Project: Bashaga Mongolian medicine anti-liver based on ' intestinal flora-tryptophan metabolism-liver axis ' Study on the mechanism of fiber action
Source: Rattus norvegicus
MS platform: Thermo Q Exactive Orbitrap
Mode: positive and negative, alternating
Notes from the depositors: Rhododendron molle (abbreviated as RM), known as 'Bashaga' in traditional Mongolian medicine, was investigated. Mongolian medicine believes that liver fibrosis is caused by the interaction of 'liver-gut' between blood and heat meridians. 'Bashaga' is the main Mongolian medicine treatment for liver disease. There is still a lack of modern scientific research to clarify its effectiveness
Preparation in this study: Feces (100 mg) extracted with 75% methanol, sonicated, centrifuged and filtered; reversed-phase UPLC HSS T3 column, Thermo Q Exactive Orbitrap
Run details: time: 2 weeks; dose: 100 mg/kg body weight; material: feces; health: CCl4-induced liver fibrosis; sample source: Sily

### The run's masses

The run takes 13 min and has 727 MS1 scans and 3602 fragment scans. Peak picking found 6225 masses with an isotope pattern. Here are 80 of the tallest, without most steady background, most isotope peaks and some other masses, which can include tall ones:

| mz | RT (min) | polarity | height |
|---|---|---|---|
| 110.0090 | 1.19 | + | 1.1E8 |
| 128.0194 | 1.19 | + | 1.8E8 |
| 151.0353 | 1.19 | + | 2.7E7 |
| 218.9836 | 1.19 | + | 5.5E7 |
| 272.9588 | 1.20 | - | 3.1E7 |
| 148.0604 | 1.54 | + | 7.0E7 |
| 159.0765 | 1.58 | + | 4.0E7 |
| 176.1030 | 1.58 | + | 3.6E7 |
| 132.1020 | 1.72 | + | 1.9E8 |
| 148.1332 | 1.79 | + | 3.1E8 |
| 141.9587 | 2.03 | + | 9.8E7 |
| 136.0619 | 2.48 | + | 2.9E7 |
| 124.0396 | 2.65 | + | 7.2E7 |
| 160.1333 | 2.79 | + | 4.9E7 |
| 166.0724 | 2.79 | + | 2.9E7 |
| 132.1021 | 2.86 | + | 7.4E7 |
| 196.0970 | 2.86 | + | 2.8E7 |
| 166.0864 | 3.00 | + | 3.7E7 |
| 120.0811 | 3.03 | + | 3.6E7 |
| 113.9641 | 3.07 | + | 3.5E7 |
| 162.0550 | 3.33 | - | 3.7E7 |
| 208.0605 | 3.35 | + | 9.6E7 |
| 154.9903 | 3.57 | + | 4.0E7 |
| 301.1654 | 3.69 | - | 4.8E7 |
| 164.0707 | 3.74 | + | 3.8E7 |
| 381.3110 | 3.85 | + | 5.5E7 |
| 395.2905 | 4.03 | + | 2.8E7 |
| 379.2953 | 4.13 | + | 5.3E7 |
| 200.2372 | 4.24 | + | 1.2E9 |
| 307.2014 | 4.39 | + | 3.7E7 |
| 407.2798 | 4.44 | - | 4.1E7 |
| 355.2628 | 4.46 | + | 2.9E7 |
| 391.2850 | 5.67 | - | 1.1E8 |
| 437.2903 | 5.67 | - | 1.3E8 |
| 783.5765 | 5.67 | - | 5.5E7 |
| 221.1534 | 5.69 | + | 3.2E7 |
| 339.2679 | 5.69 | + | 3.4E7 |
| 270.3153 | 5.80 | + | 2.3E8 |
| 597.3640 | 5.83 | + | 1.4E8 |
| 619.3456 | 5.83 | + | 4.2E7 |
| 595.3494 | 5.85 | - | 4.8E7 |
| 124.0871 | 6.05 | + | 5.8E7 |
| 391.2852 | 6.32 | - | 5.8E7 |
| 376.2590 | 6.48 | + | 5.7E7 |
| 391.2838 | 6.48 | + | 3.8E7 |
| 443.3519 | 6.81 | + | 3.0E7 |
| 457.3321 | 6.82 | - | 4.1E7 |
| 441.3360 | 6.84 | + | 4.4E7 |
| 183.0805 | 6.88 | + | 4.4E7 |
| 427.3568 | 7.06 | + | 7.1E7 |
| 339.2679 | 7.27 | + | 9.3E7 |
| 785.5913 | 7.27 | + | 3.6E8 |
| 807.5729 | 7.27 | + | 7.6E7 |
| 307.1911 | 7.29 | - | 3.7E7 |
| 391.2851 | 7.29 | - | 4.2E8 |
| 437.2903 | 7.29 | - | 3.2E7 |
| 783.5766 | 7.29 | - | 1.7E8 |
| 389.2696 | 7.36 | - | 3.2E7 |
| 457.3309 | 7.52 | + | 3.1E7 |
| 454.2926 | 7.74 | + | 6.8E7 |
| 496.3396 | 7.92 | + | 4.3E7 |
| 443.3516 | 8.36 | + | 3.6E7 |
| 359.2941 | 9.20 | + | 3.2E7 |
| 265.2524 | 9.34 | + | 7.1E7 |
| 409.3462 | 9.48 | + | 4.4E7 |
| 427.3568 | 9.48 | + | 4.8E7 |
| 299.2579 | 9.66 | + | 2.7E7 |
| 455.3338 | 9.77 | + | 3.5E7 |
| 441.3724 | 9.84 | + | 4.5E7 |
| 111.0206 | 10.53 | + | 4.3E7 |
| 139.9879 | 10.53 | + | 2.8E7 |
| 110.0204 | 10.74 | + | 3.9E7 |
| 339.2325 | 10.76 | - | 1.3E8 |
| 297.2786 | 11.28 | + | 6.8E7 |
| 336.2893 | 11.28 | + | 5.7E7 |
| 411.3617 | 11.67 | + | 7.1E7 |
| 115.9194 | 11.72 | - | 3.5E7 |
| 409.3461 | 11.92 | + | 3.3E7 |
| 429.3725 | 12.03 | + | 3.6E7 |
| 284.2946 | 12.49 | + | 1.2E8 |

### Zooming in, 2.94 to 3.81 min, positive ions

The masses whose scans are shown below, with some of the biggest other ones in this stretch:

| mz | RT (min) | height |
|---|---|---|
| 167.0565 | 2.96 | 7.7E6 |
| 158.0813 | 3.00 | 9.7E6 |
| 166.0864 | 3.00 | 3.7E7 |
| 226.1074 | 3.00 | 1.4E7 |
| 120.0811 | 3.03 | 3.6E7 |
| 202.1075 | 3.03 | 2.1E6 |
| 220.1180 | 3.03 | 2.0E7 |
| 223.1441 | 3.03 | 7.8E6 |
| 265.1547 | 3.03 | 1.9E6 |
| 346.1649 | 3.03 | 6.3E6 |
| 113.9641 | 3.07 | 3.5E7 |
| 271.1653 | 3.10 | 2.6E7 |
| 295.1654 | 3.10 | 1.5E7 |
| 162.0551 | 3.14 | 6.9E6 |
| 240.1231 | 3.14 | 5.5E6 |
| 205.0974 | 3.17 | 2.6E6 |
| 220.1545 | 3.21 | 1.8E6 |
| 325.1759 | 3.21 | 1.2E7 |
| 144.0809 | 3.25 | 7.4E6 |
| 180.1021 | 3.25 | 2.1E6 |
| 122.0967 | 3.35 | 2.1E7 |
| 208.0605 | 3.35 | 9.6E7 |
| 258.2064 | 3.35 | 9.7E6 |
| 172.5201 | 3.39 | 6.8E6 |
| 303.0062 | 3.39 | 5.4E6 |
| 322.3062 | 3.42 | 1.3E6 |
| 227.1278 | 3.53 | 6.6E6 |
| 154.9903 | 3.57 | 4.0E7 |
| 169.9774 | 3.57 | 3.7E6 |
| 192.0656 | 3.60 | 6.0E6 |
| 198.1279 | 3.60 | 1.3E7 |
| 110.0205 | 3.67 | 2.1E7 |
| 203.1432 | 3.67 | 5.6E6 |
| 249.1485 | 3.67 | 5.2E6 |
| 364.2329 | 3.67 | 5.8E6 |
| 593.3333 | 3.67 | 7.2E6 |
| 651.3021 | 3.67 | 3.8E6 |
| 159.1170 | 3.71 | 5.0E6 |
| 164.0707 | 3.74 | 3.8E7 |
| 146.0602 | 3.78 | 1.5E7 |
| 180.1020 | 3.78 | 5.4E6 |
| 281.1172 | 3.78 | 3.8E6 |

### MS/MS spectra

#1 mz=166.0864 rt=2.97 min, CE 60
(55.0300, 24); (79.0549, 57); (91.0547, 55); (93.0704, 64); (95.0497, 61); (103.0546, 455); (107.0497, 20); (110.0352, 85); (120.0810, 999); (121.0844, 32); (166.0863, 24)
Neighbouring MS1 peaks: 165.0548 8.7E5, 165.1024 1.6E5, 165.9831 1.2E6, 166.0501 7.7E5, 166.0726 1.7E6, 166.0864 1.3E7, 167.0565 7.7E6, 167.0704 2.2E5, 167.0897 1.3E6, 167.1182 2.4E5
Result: Phenylalanine, C9H11NO2, [M+H]+, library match (level 2). SMILES NC(Cc1ccccc1)C(=O)O.
Fragment ions:
m/z 79.0549 C6H7+ (*c1ccccc1)
m/z 91.0547 C7H7+ benzyl/tropylium
m/z 93.0704 C7H9+ (*Cc1ccccc1)
m/z 95.0497 C6H7O+ loss of C3H5NO
m/z 103.0546 C8H7+ loss of CH5NO2
m/z 107.0497 C7H7O+ loss of C2H5NO
m/z 120.0810 C8H10N+ phenylalanine immonium
m/z 166.0863 precursor

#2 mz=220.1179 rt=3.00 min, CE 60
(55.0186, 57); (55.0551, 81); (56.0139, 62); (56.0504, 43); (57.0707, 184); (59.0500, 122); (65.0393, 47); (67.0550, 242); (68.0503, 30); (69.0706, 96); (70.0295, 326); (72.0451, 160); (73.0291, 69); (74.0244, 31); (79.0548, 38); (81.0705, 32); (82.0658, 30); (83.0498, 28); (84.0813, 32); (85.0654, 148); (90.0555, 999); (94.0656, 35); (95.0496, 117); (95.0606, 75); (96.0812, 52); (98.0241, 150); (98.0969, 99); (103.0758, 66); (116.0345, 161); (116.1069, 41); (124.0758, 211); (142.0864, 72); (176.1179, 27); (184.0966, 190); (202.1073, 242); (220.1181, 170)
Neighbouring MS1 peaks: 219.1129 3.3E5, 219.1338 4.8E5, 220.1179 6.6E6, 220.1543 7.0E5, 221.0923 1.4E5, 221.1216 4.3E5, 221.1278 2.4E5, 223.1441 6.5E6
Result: [M+H]+ of pantothenic acid (C9H17NO5); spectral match. CC(C)(CO)C(O)C(=O)NCCC(=O)O Stereochemistry is not determined.
Fragment ions:
m/z 55.0186 C3H3O+
m/z 55.0551 C4H7+
m/z 56.0139 C2H2NO+
m/z 57.0707 C4H9+
m/z 59.0500 C3H7O+
m/z 65.0393 C5H5+
m/z 67.0550 C5H7+
m/z 69.0706 C5H9+
m/z 70.0295 C3H4NO+
m/z 72.0451 C3H6NO+
m/z 73.0291 C3H5O2+
m/z 74.0244 C2H4NO2+
m/z 79.0548 C6H7+
m/z 81.0705 C6H9+
m/z 83.0498 C5H7O+
m/z 85.0654 C5H9O+
m/z 90.0555 C3H8NO2+
m/z 95.0496 C6H7O+
m/z 96.0812 C6H10N+
m/z 98.0241 C4H4NO2+
m/z 103.0758 C5H11O2+ (*C(O)C(C)(C)CO)
m/z 116.0345 C4H6NO3+ (*C(=O)NCCC(=O)O)
m/z 124.0758 C7H10NO+
m/z 142.0864 C7H12NO2+ loss of C2H6O3
m/z 202.1073 C9H16NO4+ loss of H2O
m/z 220.1181 precursor

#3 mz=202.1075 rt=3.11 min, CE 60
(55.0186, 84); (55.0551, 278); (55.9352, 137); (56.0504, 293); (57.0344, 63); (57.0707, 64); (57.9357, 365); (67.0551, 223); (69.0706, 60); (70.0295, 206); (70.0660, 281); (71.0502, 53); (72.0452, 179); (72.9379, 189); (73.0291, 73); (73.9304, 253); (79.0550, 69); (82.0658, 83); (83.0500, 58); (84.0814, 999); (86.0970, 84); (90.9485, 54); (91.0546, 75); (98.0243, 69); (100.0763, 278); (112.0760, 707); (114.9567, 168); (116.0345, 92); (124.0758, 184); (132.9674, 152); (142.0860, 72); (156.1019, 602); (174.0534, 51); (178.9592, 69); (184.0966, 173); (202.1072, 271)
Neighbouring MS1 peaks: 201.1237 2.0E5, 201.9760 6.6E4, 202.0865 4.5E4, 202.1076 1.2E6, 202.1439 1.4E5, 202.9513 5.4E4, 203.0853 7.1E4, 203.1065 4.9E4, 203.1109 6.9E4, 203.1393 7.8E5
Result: Comes out with scan 2, and the two masses fit one molecule, C9H17NO5, as [M+H]+ there and [M+H-H2O]+ here. That would make the ion C9H16NO4+.
Fragment ions:
m/z 55.0186 C3H3O+
m/z 55.0551 C4H7+
m/z 56.0504 C3H6N+
m/z 57.0344 C3H5O+
m/z 57.0707 C4H9+
m/z 67.0551 C5H7+
m/z 69.0706 C5H9+
m/z 70.0295 C3H4NO+
m/z 70.0660 C4H8N+
m/z 71.0502 C4H7O+
m/z 72.0452 C3H6NO+
m/z 73.0291 C3H5O2+
m/z 79.0550 C6H7+
m/z 82.0658 C5H8N+
m/z 83.0500 C5H7O+
m/z 84.0814 C5H10N+
m/z 86.0970 C5H12N+
m/z 91.0546 C7H7+
m/z 98.0243 C4H4NO2+
m/z 100.0763 C5H10NO+
m/z 112.0760 C6H10NO+ loss of C3H6O3
m/z 116.0345 C4H6NO3+ loss of C5H10O
m/z 124.0758 C7H10NO+ loss of C2H6O3
m/z 142.0860 C7H12NO2+ loss of C2H4O2
m/z 156.1019 C8H14NO2+ loss of CH2O2
m/z 202.1072 precursor

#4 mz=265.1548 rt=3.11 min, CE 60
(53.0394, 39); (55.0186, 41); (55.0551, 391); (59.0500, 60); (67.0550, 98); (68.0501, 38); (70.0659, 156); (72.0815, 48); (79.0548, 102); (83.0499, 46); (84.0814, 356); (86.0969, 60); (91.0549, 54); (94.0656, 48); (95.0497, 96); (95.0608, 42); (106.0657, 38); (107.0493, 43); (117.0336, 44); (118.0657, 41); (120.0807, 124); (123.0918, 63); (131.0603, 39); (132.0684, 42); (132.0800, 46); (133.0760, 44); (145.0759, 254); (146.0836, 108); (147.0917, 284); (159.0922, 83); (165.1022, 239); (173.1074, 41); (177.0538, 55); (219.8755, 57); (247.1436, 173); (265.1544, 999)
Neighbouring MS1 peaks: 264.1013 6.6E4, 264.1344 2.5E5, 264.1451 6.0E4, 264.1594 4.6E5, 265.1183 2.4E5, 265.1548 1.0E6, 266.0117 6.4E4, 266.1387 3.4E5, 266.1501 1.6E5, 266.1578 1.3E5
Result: [M+H]+ of C14H20N2O3; a weak lead is Valylphenylalanine, CC(C)C(N)C(=O)NC(Cc1ccccc1)C(=O)O or something close to it. (p = 0.68). Likely class: Carboxylic acids and derivatives. A better scan would help confirm this.
Fragment ions:
m/z 53.0394 C4H5+
m/z 55.0186 C3H3O+
m/z 55.0551 C4H7+
m/z 59.0500 C3H7O+
m/z 67.0550 C5H7+
m/z 68.0501 C4H6N+
m/z 70.0659 C4H8N+
m/z 72.0815 C4H10N+
m/z 79.0548 C6H7+
m/z 83.0499 C5H7O+
m/z 84.0814 C5H10N+
m/z 86.0969 C5H12N+
m/z 91.0549 C7H7+
m/z 94.0656 C6H8N+
m/z 95.0497 C6H7O+
m/z 95.0608 C5H7N2+
m/z 106.0657 C7H8N+
m/z 107.0493 C7H7O+
m/z 117.0336 C8H5O+
m/z 118.0657 C8H8N+
m/z 120.0807 C8H10N+
m/z 123.0918 C7H11N2+
m/z 131.0603 C8H7N2+
m/z 132.0684 C8H8N2+•
m/z 133.0760 C8H9N2+
m/z 145.0759 C9H9N2+
m/z 146.0836 C9H10N2+•
m/z 147.0917 C9H11N2+
m/z 159.0922 C10H11N2+
m/z 165.1022 C9H13N2O+
m/z 173.1074 C11H13N2+ loss of C3H8O3
m/z 265.1544 precursor

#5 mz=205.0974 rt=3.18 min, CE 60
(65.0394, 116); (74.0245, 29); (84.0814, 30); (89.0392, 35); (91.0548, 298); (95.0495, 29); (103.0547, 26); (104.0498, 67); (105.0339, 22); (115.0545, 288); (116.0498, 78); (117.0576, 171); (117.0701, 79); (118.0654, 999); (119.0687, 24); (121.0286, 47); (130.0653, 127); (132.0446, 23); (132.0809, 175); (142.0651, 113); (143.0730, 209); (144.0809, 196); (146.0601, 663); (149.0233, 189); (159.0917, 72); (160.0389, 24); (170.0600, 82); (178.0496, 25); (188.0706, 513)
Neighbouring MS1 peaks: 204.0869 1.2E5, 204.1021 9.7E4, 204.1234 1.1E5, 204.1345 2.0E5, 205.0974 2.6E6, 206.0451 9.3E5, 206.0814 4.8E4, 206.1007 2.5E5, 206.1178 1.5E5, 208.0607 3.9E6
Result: Tryptophan, C11H12N2O2, [M+H]+, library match (level 2). SMILES NC(Cc1c[nH]c2ccccc12)C(=O)O Isomers are not excluded. (Organoheterocyclic compounds > Indoles and derivatives).
Fragment ions:
m/z 91.0548 C7H7+
m/z 115.0545 C9H7+ loss of C2H6N2O2
m/z 117.0576 C8H7N+•
m/z 117.0701 C9H9+ loss of C2H4N2O2
m/z 118.0654 C8H8N+ (*c1c[nH]c2ccccc12)
m/z 130.0653 C9H8N+ indolylmethyl (quinolinium)
m/z 132.0809 C9H10N+ (*Cc1c[nH]c2ccccc12)
m/z 142.0651 C10H8N+ loss of CH5NO2
m/z 143.0730 C10H9N+•
m/z 144.0809 C10H10N+ loss of CH3NO2
m/z 146.0601 C9H8NO+ loss of C2H5NO
m/z 159.0917 C10H11N2+ tryptophan immonium
m/z 170.0600 C11H8NO+ loss of H2O + NH3
m/z 188.0706 C11H10NO2+ loss of NH3

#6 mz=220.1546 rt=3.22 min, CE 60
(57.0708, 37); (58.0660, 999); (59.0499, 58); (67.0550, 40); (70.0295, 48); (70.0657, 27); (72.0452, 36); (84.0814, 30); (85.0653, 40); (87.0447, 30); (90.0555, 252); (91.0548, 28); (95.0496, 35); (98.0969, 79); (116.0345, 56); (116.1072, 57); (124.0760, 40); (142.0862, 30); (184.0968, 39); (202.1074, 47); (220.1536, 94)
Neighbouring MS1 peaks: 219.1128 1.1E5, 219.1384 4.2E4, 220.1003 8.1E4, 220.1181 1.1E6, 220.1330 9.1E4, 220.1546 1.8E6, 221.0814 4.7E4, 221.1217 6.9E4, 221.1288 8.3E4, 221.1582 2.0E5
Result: Ion formula C10H22NO4+; adduct and structure open. (p = 0.99).
Fragment ions:
m/z 58.0660 C3H8N+
m/z 59.0499 C3H7O+
m/z 70.0295 C3H4NO+
m/z 85.0653 C5H9O+
m/z 90.0555 C3H8NO2+
m/z 98.0969 C6H12N+
m/z 116.0345 C4H6NO3+
m/z 116.1072 C6H14NO+
m/z 124.0760 C7H10NO+
m/z 220.1536 precursor

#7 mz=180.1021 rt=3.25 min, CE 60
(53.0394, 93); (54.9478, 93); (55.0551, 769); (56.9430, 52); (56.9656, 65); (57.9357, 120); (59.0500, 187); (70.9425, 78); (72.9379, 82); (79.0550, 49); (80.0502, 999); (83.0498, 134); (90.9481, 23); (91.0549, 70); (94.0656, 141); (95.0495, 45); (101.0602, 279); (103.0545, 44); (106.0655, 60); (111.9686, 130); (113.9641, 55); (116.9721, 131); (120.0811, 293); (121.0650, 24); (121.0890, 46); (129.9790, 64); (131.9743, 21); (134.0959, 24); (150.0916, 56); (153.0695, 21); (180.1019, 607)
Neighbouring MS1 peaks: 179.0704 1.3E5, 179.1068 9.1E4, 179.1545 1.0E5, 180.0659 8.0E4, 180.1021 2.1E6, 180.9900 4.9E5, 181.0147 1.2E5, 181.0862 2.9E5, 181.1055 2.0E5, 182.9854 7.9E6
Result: Ion formula C10H14NO2+; adduct and structure open. (p = 0.93).
Fragment ions:
m/z 53.0394 C4H5+
m/z 55.0551 C4H7+
m/z 59.0500 C3H7O+
m/z 79.0550 C6H7+
m/z 80.0502 C5H6N+
m/z 83.0498 C5H7O+ loss of C5H7NO
m/z 91.0549 C7H7+ loss of C3H7NO2
m/z 94.0656 C6H8N+ loss of C4H6O2
m/z 95.0495 C6H7O+ loss of C4H7NO
m/z 101.0602 C5H9O2+ loss of C5H5N
m/z 103.0545 C8H7+ loss of C2H7NO2
m/z 106.0655 C7H8N+ loss of C3H6O2
m/z 120.0811 C8H10N+ loss of C2H4O2
m/z 150.0916 C9H12NO+ loss of CH2O
m/z 180.1019 precursor

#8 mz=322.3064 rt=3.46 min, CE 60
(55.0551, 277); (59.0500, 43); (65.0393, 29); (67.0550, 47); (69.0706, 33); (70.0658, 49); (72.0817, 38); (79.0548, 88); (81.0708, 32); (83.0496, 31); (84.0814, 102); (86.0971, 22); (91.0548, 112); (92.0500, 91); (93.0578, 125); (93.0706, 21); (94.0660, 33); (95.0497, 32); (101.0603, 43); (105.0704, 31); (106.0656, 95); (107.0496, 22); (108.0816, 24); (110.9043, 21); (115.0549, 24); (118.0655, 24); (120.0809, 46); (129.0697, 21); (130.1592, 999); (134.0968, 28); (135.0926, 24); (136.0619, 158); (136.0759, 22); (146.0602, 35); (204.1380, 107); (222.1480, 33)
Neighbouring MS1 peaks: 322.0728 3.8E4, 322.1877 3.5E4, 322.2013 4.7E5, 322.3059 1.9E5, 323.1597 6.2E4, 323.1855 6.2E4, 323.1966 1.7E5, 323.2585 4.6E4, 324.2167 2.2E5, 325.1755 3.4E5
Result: By mass alone: 130.1592 C8H20N+, 106.0656 C7H8N+, 92.0500 C6H6N+, 91.0548 C7H7+, 84.0814 C5H10N+, 79.0548 C6H7+. The spectrum may be mixed.

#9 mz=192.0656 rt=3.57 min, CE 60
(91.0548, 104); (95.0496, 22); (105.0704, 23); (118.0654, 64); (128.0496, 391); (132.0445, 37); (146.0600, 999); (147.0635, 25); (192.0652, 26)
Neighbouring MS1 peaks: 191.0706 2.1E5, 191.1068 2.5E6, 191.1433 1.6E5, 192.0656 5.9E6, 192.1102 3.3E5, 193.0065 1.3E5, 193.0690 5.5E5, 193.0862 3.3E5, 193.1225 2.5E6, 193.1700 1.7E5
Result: (2-oxo-2,3-dihydro-1H-indol-3-yl)acetic acid, C10H9NO3, [M+H]+, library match (level 2). SMILES OC(=O)CC1C(=O)Nc2ccccc21 Ambiguous: 2-oxo-1,2,3,4-tetrahydroquinoline-4-carboxylic acid (O=C1CC(C(=O)O)c2ccccc2N1) fits too.
Fragment ions:
m/z 91.0548 C7H7+
m/z 95.0496 C6H7O+ loss of C4H3NO2
m/z 118.0654 C8H8N+ loss of C2H2O3
m/z 128.0496 C9H6N+ loss of CH2O2 + H2O
m/z 132.0445 C8H6NO+ loss of C2H4O2
m/z 146.0600 C9H8NO+ loss of CH2O2
m/z 192.0652 precursor

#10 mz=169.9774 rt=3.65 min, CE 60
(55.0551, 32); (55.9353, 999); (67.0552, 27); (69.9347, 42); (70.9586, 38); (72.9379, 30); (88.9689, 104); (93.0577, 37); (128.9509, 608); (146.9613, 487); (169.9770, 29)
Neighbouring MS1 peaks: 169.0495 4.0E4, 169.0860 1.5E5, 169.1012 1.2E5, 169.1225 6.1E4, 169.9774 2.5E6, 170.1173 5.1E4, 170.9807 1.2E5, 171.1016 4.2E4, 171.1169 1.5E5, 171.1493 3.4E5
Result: Likely inorganic or metal-containing ion. (p = 0.80)

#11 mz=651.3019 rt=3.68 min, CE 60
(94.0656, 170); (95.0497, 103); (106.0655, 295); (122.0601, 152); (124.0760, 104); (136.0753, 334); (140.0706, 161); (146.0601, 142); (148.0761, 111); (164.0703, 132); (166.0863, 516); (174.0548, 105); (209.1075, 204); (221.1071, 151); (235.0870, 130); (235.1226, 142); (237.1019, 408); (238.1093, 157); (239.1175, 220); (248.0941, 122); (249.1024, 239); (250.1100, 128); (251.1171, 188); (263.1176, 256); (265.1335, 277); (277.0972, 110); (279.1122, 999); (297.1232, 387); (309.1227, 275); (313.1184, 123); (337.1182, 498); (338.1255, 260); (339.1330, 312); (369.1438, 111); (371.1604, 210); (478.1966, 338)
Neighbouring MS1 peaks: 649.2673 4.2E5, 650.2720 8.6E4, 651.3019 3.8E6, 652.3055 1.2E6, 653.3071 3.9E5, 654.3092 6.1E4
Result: By mass alone: 124.0760 C7H10NO+, 122.0601 C7H8NO+, 106.0655 C7H8N+, 95.0497 C6H7O+, 94.0656 C6H8N+.

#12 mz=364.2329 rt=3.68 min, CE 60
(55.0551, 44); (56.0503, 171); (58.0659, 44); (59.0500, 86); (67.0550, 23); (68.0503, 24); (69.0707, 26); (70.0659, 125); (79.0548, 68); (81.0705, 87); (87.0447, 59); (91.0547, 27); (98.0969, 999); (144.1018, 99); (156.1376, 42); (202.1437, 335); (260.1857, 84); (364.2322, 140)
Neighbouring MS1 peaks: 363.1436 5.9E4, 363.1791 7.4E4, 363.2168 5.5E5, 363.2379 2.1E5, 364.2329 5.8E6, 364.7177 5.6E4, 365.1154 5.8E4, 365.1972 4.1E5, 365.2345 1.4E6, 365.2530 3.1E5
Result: Likely formula C17H33NO7 ([M+H]+, ion C17H34NO7+). (p = 0.82). Likely class: Carboxylic acids and derivatives.
Fragment ions:
m/z 55.0551 C4H7+
m/z 56.0503 C3H6N+
m/z 58.0659 C3H8N+
m/z 59.0500 C3H7O+
m/z 70.0659 C4H8N+
m/z 79.0548 C6H7+
m/z 81.0705 C6H9+
m/z 87.0447 C4H7O2+
m/z 98.0969 C6H12N+
m/z 144.1018 C7H14NO2+
m/z 202.1437 C10H20NO3+
m/z 364.2322 precursor

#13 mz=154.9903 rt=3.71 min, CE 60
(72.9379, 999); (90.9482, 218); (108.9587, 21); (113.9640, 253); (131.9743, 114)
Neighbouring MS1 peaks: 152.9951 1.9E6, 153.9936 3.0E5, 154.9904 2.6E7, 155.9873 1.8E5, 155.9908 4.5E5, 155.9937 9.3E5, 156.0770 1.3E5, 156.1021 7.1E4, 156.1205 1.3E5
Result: Likely inorganic or metal-containing ion. (p = 0.80)

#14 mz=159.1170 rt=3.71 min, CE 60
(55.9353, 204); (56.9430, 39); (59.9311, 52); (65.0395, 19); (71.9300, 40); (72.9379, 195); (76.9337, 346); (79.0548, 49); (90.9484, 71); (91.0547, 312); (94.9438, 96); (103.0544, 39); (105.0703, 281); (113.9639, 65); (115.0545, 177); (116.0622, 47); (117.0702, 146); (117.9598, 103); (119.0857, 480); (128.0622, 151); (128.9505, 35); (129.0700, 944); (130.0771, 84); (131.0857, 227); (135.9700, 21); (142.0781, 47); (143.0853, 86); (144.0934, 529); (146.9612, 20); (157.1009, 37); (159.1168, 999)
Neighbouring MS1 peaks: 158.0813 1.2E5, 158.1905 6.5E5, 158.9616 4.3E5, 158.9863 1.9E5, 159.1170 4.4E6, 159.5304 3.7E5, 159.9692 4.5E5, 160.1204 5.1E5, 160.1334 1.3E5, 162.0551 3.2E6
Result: Best ion formula, uncertain: C12H15+. (p = 0.88).
Fragment ions:
m/z 79.0548 C6H7+ loss of C6H8
m/z 91.0547 C7H7+ loss of C5H8
m/z 103.0544 C8H7+ loss of C4H8
m/z 105.0703 C8H9+ loss of C4H6
m/z 115.0545 C9H7+ loss of C3H8
m/z 117.0702 C9H9+ loss of C3H6
m/z 119.0857 C9H11+ loss of C3H4
m/z 129.0700 C10H9+ loss of C2H6
m/z 131.0857 C10H11+ loss of C2H4
m/z 143.0853 C11H11+ loss of CH4
m/z 144.0934 C11H12+•
m/z 159.1168 precursor

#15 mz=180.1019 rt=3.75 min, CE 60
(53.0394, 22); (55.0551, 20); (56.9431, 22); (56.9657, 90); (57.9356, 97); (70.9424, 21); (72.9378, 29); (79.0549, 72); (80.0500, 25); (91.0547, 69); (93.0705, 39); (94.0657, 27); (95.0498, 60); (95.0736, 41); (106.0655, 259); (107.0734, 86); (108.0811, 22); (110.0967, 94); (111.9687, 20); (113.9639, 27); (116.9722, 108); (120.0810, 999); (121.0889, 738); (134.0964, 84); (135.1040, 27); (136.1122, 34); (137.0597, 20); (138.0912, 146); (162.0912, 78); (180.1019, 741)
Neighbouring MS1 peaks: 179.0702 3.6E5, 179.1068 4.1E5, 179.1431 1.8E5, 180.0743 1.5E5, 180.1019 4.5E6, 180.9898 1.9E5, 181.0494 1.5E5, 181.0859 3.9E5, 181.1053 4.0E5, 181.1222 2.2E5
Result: Ion formula C10H14NO2+; adduct and structure open. (p = 1.00). Likely class: Pyridines and derivatives.
Fragment ions:
m/z 79.0549 C6H7+
m/z 91.0547 C7H7+ loss of C3H7NO2
m/z 95.0498 C6H7O+ loss of C4H7NO
m/z 106.0655 C7H8N+ loss of C3H6O2
m/z 110.0967 C7H12N+ loss of C3H2O2
m/z 120.0810 C8H10N+ loss of C2H4O2
m/z 121.0889 C8H11N+•
m/z 134.0964 C9H12N+ loss of CH2O2
m/z 138.0912 C8H12NO+ loss of C2H2O
m/z 162.0912 C10H12NO+ loss of H2O
m/z 180.1019 precursor

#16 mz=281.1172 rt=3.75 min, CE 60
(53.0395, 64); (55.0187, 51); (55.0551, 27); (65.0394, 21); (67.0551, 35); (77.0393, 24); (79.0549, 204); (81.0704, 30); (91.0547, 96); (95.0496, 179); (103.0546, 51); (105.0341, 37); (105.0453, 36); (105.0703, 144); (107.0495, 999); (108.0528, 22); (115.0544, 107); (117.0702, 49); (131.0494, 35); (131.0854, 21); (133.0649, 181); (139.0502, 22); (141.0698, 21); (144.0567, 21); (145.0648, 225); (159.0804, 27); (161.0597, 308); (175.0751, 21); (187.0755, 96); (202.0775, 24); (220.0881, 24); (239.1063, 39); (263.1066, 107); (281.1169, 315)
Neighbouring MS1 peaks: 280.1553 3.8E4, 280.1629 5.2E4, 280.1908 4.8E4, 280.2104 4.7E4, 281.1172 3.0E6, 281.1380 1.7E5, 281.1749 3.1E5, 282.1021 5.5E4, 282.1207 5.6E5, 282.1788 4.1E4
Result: Likely formula C18H16O3 ([M+H]+, ion C18H17O3+). (p = 0.83).
Fragment ions:
m/z 53.0395 C4H5+
m/z 55.0187 C3H3O+
m/z 79.0549 C6H7+
m/z 91.0547 C7H7+
m/z 95.0496 C6H7O+
m/z 103.0546 C8H7+
m/z 105.0703 C8H9+
m/z 107.0495 C7H7O+
m/z 115.0544 C9H7+
m/z 117.0702 C9H9+
m/z 133.0649 C9H9O+
m/z 145.0648 C10H9O+
m/z 161.0597 C10H9O2+
m/z 187.0755 C12H11O2+ loss of C6H6O
m/z 281.1169 precursor

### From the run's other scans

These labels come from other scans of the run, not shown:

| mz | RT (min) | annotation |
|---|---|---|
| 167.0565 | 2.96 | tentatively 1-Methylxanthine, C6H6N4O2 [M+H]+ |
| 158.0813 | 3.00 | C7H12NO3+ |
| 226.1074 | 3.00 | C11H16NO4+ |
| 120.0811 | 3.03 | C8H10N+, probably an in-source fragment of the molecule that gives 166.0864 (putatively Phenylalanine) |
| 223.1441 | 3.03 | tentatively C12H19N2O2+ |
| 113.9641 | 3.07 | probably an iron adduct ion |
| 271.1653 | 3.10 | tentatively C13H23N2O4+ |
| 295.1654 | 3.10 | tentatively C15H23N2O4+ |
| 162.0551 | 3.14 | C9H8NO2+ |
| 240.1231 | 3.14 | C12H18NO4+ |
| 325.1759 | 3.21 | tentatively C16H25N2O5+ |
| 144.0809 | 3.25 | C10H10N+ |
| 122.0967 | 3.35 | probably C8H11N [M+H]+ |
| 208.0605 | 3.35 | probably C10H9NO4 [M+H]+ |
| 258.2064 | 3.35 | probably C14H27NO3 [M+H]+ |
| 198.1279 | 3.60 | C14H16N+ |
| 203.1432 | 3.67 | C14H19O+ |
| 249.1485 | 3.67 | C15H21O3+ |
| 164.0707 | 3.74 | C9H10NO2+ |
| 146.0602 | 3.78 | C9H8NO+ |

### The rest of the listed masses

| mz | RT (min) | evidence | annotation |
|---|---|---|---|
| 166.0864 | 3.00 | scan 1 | putatively Phenylalanine, C9H11NO2 [M+H]+ |
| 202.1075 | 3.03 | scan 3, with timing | probably [M+H-H2O]+ of the molecule that gives 220.1180 (putatively pantothenic acid) |
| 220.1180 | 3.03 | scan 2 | putatively pantothenic acid, C9H17NO5 [M+H]+ |
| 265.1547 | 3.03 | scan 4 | tentatively Valylphenylalanine or an isomer, C14H20N2O3 [M+H]+ |
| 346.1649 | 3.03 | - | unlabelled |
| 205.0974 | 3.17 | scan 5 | putatively Tryptophan, C11H12N2O2 [M+H]+ |
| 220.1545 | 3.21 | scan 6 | C10H22NO4+ |
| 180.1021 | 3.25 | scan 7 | C10H14NO2+ |
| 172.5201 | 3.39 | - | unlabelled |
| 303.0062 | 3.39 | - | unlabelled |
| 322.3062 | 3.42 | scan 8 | unlabelled |
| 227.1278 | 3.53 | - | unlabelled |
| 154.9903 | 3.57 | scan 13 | probably an inorganic or metal-containing ion |
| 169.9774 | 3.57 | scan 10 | probably an inorganic or metal-containing ion |
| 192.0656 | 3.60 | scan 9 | putatively (2-oxo-2,3-dihydro-1H-indol-3-yl)acetic acid or an isomer, C10H9NO3 [M+H]+ |
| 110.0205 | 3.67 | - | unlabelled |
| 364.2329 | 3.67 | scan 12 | probably C17H33NO7 [M+H]+ |
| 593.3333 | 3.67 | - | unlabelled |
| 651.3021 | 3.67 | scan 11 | unlabelled |
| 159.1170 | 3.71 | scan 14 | tentatively C12H15+ |
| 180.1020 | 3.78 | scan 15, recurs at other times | C10H14NO2+ (perhaps background, or a peak's tail) |
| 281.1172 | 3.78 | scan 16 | probably C18H16O3 [M+H]+ |

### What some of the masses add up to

- At 3.00 min, 2 masses probably come from one molecule, putatively Phenylalanine (C9H11NO2): 166.0864 [M+H]+ and 120.0811 fragment.
- At 3.03 min, 2 masses probably come from one molecule, putatively pantothenic acid (C9H17NO5): 220.1180 [M+H]+ and 202.1075 [M+H-H2O]+.